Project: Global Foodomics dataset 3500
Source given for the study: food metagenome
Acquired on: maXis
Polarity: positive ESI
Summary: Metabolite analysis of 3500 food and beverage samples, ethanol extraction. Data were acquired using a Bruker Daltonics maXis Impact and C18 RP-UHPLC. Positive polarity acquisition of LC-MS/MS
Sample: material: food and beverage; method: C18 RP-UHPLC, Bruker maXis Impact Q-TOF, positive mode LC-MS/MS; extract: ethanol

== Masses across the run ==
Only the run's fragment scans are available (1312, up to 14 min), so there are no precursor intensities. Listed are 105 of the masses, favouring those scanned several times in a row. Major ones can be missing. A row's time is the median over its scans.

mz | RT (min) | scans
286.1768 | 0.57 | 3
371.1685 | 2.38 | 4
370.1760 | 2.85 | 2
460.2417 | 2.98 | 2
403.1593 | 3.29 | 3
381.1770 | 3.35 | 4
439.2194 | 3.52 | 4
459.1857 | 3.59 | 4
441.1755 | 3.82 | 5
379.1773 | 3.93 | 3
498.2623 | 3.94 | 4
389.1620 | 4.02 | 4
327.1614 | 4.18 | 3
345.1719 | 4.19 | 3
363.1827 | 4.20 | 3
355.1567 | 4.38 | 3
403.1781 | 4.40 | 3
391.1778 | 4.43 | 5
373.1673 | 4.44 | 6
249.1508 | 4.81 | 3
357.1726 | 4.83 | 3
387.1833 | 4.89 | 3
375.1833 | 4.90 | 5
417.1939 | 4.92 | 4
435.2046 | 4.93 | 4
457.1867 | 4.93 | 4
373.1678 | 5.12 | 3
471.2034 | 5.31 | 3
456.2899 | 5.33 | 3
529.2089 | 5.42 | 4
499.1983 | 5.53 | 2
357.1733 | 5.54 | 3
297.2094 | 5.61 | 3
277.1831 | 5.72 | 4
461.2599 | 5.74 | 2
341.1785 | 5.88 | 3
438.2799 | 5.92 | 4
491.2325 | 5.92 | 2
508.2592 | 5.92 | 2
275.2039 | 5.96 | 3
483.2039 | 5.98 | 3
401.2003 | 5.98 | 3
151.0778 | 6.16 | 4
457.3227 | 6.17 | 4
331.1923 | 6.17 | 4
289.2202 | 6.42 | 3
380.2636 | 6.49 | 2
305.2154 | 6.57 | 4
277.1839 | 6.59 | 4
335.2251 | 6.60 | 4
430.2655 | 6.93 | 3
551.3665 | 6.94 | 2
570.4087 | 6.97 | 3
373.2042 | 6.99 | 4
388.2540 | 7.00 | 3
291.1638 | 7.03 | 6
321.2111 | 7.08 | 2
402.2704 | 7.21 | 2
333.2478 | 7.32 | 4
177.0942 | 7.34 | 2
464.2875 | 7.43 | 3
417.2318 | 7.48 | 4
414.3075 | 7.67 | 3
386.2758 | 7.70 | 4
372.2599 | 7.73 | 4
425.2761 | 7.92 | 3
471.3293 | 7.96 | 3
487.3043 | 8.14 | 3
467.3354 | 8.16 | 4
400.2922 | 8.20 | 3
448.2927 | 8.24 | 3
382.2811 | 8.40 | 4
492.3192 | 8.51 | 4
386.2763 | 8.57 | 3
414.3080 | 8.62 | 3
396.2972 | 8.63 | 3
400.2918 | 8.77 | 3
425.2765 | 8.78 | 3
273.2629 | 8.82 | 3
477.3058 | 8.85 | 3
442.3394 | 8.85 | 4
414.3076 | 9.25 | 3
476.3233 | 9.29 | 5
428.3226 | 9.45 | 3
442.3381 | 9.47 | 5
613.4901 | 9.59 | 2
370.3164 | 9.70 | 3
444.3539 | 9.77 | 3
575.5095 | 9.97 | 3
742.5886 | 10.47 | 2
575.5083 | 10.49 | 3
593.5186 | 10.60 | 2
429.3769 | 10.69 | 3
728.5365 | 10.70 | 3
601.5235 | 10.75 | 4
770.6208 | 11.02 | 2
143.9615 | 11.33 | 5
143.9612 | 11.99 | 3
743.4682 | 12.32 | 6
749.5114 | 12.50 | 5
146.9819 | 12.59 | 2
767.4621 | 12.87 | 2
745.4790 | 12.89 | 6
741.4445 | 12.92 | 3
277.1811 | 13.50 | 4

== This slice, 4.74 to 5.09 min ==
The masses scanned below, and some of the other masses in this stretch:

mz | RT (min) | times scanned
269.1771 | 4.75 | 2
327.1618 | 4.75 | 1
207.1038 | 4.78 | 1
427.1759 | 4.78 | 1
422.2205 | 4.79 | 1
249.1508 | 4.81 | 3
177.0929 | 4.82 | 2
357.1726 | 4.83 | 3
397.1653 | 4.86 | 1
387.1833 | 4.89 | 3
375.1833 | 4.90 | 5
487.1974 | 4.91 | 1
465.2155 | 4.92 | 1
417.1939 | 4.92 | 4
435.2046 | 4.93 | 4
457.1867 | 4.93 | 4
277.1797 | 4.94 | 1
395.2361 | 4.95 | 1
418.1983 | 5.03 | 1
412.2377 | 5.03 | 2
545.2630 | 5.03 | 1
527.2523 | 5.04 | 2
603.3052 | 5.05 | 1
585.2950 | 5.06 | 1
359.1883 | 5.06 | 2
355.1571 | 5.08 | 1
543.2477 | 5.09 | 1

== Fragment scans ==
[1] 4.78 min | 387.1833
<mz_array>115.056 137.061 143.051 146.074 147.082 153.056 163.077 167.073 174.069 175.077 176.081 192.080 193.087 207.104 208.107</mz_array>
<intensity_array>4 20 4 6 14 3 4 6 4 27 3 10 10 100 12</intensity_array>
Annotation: Composition C22H27O6+; not identified further. (p = 1.00).
Annotated peaks: 115.056 = C9H7+ | 143.051 = C10H7O+ | 147.082 = C10H11O+ | 167.073 = C9H11O3+ | 175.077 = C11H11O2+ | 193.087 = C11H13O3+ (C11H14O3 lost) | 207.104 = C12H15O3+ (C10H12O3 lost)

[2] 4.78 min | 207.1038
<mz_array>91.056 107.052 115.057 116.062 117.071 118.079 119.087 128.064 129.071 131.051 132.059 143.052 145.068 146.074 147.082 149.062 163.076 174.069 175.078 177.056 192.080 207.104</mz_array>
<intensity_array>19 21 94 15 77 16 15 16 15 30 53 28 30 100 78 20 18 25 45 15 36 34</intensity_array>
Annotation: Losses from the precursor: CH4O to 175.078. Low-mass fragments fit 129.071 C10H9+, 119.087 C9H11+, 117.071 C9H9+.

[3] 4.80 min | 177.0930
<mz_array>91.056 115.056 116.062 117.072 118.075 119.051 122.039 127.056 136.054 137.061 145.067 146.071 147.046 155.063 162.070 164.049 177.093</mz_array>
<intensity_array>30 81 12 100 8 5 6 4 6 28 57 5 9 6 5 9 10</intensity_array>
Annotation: Composition C11H13O2+; not identified further. (p = 0.91).
Annotated peaks: 117.072 = C9H9+ (C2H4O2 lost) | 145.067 = C10H9O+ (CH4O lost) | 147.046 = C9H7O2+ (C2H6 lost) | 177.093 = C11H13O2+ precursor

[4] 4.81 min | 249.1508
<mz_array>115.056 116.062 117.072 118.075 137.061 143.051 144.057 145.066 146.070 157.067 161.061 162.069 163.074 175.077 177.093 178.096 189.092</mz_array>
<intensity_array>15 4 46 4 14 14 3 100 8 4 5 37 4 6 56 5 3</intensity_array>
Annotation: Likely Gingerol, CCCC(O)CC(=O)CCc1ccc(O)c(OC)c1 (C15H22O4, [M+H-H2O]+). (p = 0.73).
Annotated peaks: 115.056 = C9H7+ (C6H14O3 lost) | 117.072 = C9H9+ (C6H12O3 lost) | 145.066 = C10H9O+ (C5H12O2 lost) | 161.061 = C10H9O2+ (C5H12O lost) | 162.069 = C10H10O2+• | 175.077 = C11H11O2+ (C4H10O lost) | 177.093 = C11H13O2+ (C4H8O lost)
Candidates for C15H22O4 [M+H-H2O]+, with the chance of each: Gingerol, CCCC(O)CC(=O)CCc1ccc(O)c(OC)c1: 0.73 | not listed: 0.27

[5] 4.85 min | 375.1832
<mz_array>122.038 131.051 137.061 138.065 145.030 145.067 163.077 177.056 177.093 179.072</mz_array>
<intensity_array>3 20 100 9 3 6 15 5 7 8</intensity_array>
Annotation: [M+H]+ of C21H26O6; probably Hexahydrocurcumin, COc1cc(CCC(=O)CC(O)CCc2ccc(O)c(OC)c2)ccc1O or a near isomer. (p = 0.87).
Annotated peaks: 131.051 = C9H7O+ | 145.067 = C10H9O+ | 163.077 = C10H11O2+ | 177.056 = C10H9O3+ (C11H18O3 lost) | 177.093 = C11H13O2+ (C10H14O4 lost) | 179.072 = C10H11O3+ (C11H16O3 lost)
Candidates for C21H26O6 [M+H]+, with the chance of each: Hexahydrocurcumin, COc1cc(CCC(=O)CC(O)CCc2ccc(O)c(OC)c2)ccc1O: 0.36 | COc1cc(CCC(=O)CC(O)CCc2ccc(O)c(CO)c2)ccc1O: 0.03 | not listed: 0.61

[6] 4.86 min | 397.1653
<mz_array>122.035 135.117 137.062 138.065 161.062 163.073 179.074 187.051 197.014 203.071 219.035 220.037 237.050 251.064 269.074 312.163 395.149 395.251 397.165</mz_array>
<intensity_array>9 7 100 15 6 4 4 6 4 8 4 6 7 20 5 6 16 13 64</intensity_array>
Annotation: Appears at about the same time as scan 5, and the two masses fit one molecule, C21H26O6, as [M+H]+ there and [M+Na]+ here. Likely Hexahydrocurcumin, COc1cc(CCC(=O)CC(O)CCc2ccc(O)c(OC)c2)ccc1O (C21H26O6, [M+Na]+). (p = 0.86). Class: Diarylheptanoids.
Annotated peaks: 135.117 = C10H15+ | 161.062 = C10H9O2+ | 203.071 = C12H11O3+ (C9H15NaO3 lost) | 397.165 = C21H26NaO6+ precursor
Candidates for C21H26O6 [M+Na]+, with the chance of each: Hexahydrocurcumin, COc1cc(CCC(=O)CC(O)CCc2ccc(O)c(OC)c2)ccc1O: 0.86 | not listed: 0.14

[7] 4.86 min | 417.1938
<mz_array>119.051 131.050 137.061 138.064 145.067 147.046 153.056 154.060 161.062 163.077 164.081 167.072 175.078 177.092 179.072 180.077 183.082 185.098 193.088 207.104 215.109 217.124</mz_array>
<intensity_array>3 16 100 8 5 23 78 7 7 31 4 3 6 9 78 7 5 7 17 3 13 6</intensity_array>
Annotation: Composition C23H29O7+; not identified further. (p = 1.00). Class: Diarylheptanoids.
Annotated peaks: 131.050 = C9H7O+ | 145.067 = C10H9O+ | 147.046 = C9H7O2+ | 153.056 = C8H9O3+ | 163.077 = C10H11O2+ | 175.078 = C11H11O2+ | 177.092 = C11H13O2+ | 179.072 = C10H11O3+ | 183.082 = C13H11O+ | 185.098 = C13H13O+ | 193.088 = C11H13O3+ | 215.109 = C14H15O2+ | 217.124 = C14H17O2+

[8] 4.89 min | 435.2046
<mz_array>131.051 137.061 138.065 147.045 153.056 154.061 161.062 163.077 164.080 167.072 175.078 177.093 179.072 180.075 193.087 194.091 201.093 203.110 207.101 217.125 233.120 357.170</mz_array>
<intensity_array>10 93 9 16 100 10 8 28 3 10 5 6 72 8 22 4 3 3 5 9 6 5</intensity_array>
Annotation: C23H31O8+; most likely C23H30O8 as [M+H]+. No structure assigned. (p = 0.99). Class: Diarylheptanoids.
Annotated peaks: 131.051 = C9H7O+ | 147.045 = C9H7O2+ | 153.056 = C8H9O3+ | 161.062 = C10H9O2+ | 163.077 = C10H11O2+ | 167.072 = C9H11O3+ | 175.078 = C11H11O2+ | 177.093 = C11H13O2+ | 179.072 = C10H11O3+ | 193.087 = C11H13O3+ | 217.125 = C14H17O2+ | 233.120 = C14H17O3+

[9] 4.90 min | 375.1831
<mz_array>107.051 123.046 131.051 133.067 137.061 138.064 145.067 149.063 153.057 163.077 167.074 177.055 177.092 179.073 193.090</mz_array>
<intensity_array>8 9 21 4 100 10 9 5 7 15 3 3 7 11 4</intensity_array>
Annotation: Tentative: Hexahydrocurcumin (C21H26O6, [M+H]+), COc1cc(CCC(=O)CC(O)CCc2ccc(O)c(OC)c2)ccc1O, or a close isomer.
Annotated peaks: 131.051 = C9H7O+ | 163.077 = C10H11O2+ | 177.092 = C11H13O2+ (C10H14O4 lost)

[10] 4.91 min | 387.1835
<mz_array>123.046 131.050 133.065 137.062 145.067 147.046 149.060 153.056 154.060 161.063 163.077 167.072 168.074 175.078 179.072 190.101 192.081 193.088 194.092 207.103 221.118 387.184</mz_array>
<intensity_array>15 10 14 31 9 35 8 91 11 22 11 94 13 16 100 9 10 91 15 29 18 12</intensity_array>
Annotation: Composition C22H27O6+; not identified further. (p = 0.99).
Annotated peaks: 123.046 = C7H7O2+ | 131.050 = C9H7O+ | 133.065 = C9H9O+ | 149.060 = C9H9O2+ | 153.056 = C8H9O3+ | 163.077 = C10H11O2+ | 167.072 = C9H11O3+ | 179.072 = C10H11O3+ | 193.088 = C11H13O3+ (C11H14O3 lost) | 207.103 = C12H15O3+ (C10H12O3 lost) | 221.118 = C13H17O3+ (C9H10O3 lost) | 387.184 = C22H27O6+ precursor

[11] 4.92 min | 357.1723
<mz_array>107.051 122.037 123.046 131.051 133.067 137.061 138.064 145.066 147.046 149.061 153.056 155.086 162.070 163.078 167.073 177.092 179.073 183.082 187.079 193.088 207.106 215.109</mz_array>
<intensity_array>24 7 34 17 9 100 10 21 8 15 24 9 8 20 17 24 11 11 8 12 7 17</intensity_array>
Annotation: Elutes with scan 5, and the two masses fit one molecule, C21H26O6, as [M+H]+ there and [M+H-H2O]+ here. The ion is then C21H25O5+.
Annotated peaks: 131.051 = C9H7O+ | 133.067 = C9H9O+ | 145.066 = C10H9O+ | 147.046 = C9H7O2+ | 149.061 = C9H9O2+ | 153.056 = C8H9O3+ | 155.086 = C12H11+ | 177.092 = C11H13O2+ (C10H12O3 lost) | 179.073 = C10H11O3+ (C11H14O2 lost) | 183.082 = C13H11O+ (C8H14O4 lost) | 193.088 = C11H13O3+ (C10H12O2 lost) | 215.109 = C14H15O2+ (C7H10O3 lost)

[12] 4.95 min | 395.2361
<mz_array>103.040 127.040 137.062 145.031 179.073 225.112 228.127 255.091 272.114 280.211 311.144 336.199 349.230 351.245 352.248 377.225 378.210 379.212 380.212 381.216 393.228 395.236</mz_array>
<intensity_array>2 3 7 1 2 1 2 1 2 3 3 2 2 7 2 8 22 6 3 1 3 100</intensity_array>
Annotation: Low-mass fragments fit 127.040 C6H7O3+, 103.040 C4H7O3+.

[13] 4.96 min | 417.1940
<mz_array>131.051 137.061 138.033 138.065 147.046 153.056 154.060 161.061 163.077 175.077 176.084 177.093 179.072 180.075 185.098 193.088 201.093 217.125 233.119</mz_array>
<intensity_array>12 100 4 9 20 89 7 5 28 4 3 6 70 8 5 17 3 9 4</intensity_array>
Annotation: Comes out with scan 8, and together they fit one molecule, C23H30O8, as [M+H]+ there and [M+H-H2O]+ here. The ion is then C23H29O7+.
Annotated peaks: 147.046 = C9H7O2+ | 153.056 = C8H9O3+ | 161.061 = C10H9O2+ | 163.077 = C10H11O2+ | 175.077 = C11H11O2+ | 177.093 = C11H13O2+ | 179.072 = C10H11O3+ | 185.098 = C13H13O+ | 193.088 = C11H13O3+ | 217.125 = C14H17O2+

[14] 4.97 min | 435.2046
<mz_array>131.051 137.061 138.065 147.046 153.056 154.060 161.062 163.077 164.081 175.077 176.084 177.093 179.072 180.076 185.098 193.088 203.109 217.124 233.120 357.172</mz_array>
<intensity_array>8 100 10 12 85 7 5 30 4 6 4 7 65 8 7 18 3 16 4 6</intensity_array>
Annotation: C23H31O8+; most likely C23H30O8 as [M+H]+. No structure assigned. (p = 0.99). Class: Diarylheptanoids.
Annotated peaks: 131.051 = C9H7O+ | 147.046 = C9H7O2+ | 153.056 = C8H9O3+ | 161.062 = C10H9O2+ | 163.077 = C10H11O2+ | 175.077 = C11H11O2+ | 177.093 = C11H13O2+ | 179.072 = C10H11O3+ | 185.098 = C13H13O+ | 193.088 = C11H13O3+ | 217.124 = C14H17O2+ | 233.120 = C14H17O3+ | 357.172 = C21H25O5+ (C2H6O3 lost)

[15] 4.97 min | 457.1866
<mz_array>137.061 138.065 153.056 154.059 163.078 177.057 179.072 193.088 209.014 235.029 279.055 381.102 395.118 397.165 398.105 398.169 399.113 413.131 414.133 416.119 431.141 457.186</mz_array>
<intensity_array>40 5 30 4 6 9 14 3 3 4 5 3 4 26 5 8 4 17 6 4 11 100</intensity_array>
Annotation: Elutes with scan 8, and together they fit one molecule, C23H30O8, as [M+H]+ there and [M+Na]+ here. So this ion is probably C23H30NaO8+.
Annotated peaks: 153.056 = C8H9O3+ | 179.072 = C10H11O3+ | 193.088 = C11H13O3+ | 397.165 = C21H26NaO6+ (C2H4O2 lost) | 457.186 = C23H30NaO8+ precursor

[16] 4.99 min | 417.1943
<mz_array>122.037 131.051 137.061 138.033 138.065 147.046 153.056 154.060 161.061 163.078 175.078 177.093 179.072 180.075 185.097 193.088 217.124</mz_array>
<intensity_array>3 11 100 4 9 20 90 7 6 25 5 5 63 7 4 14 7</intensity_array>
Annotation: Elutes with scan 8, and together they fit one molecule, C23H30O8, as [M+H]+ there and [M+H-H2O]+ here. The ion is then C23H29O7+.
Annotated peaks: 131.051 = C9H7O+ | 147.046 = C9H7O2+ | 153.056 = C8H9O3+ | 161.061 = C10H9O2+ | 163.078 = C10H11O2+ | 175.078 = C11H11O2+ | 177.093 = C11H13O2+ | 179.072 = C10H11O3+ | 185.097 = C13H13O+ | 193.088 = C11H13O3+ | 217.124 = C14H17O2+

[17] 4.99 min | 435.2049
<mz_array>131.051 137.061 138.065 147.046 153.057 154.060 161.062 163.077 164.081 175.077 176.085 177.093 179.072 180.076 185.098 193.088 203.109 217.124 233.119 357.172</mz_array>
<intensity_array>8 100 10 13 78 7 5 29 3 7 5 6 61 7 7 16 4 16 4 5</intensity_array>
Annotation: C23H31O8+; most likely C23H30O8 as [M+H]+. No structure assigned. (p = 0.99).
Annotated peaks: 131.051 = C9H7O+ | 147.046 = C9H7O2+ | 153.057 = C8H9O3+ | 161.062 = C10H9O2+ | 163.077 = C10H11O2+ | 175.077 = C11H11O2+ | 177.093 = C11H13O2+ | 179.072 = C10H11O3+ | 185.098 = C13H13O+ | 193.088 = C11H13O3+ | 217.124 = C14H17O2+ | 357.172 = C21H25O5+ (C2H6O3 lost)

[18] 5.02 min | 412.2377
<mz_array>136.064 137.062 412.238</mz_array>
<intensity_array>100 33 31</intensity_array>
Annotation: Tentatively CCCCCC(CC(=O)CCc1ccc(O)c(OC)c1)n1cnc2c(N)ncnc21 (C22H29N5O3, [M+H]+). (p = 0.65).
Annotated peaks: 136.064 = C5H6N5+ | 412.238 = C22H30N5O3+ precursor
Candidates for C22H29N5O3 [M+H]+, with the chance of each: CCCCCC(CC(=O)CCc1ccc(O)c(OC)c1)n1cnc2c(N)ncnc21: 0.65 | not listed: 0.35

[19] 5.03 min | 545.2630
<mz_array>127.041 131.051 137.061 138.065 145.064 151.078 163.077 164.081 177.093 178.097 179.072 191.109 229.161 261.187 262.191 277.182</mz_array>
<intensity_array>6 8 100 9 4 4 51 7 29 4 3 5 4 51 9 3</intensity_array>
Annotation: Low-mass fragments fit 127.041 C6H7O3+.

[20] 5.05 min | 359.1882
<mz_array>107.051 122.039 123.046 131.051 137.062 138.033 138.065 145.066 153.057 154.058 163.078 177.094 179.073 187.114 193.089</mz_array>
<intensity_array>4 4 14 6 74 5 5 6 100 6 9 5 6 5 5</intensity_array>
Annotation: Low-mass fragments fit 153.057 C8H9O3+, 123.046 C7H7O2+.

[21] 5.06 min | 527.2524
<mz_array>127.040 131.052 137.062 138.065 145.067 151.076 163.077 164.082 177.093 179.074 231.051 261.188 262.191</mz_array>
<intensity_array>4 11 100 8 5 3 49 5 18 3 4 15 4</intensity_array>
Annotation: Composition C26H39O11+; not identified further. (p = 0.96).
Annotated peaks: 145.067 = C10H9O+ | 163.077 = C10H11O2+ | 177.093 = C11H13O2+ | 231.051 = C9H11O7+ | 261.188 = C17H25O2+

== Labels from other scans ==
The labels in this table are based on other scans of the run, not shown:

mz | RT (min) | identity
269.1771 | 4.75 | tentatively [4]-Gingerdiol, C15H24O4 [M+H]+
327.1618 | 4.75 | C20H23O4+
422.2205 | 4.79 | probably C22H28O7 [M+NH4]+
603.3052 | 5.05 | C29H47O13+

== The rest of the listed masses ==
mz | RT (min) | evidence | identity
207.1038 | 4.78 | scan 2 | unlabelled
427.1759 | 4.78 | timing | probably [M+Na]+ of the molecule that gives 422.2205 (C22H28O7)
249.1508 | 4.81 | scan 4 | likely Gingerol, C15H22O4 [M+H-H2O]+
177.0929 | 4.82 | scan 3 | C11H13O2+
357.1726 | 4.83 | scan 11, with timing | probably [M+H-H2O]+ of the molecule that gives 375.1833 (likely Hexahydrocurcumin or an isomer)
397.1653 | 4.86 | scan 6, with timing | probably [M+Na]+ of the molecule that gives 375.1833 (likely Hexahydrocurcumin or an isomer)
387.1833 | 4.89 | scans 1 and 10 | C22H27O6+
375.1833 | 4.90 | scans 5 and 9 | likely Hexahydrocurcumin or an isomer, C21H26O6 [M+H]+
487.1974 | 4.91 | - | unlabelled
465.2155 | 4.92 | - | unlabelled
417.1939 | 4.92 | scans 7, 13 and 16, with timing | probably [M+H-H2O]+ of the molecule that gives 435.2046 (C23H30O8)
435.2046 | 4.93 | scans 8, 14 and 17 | probably C23H30O8 [M+H]+
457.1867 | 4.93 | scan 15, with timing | probably [M+Na]+ of the molecule that gives 435.2046 (C23H30O8)
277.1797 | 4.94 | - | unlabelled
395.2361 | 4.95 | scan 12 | unlabelled
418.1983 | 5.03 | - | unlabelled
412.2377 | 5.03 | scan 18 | tentatively CCCCCC(CC(=O)CCc1ccc(O)c(OC)c1)n1cnc2c(N)ncnc21, C22H29N5O3 [M+H]+
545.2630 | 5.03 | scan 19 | unlabelled
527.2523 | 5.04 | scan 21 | C26H39O11+
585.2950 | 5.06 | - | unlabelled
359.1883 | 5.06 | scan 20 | unlabelled
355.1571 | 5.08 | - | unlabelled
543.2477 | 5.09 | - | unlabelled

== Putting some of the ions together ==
- At 4.79 min, 2 masses probably come from one molecule, C22H28O7: 422.2205 [M+NH4]+ and 427.1759 [M+Na]+.
- At 4.90 min, 3 masses probably come from one molecule, likely Hexahydrocurcumin or an isomer (C21H26O6): 375.1833 [M+H]+, 397.1653 [M+Na]+ and 357.1726 [M+H-H2O]+.
- At 4.93 min, 3 masses probably come from one molecule, C23H30O8: 435.2046 [M+H]+, 457.1867 [M+Na]+ and 417.1939 [M+H-H2O]+.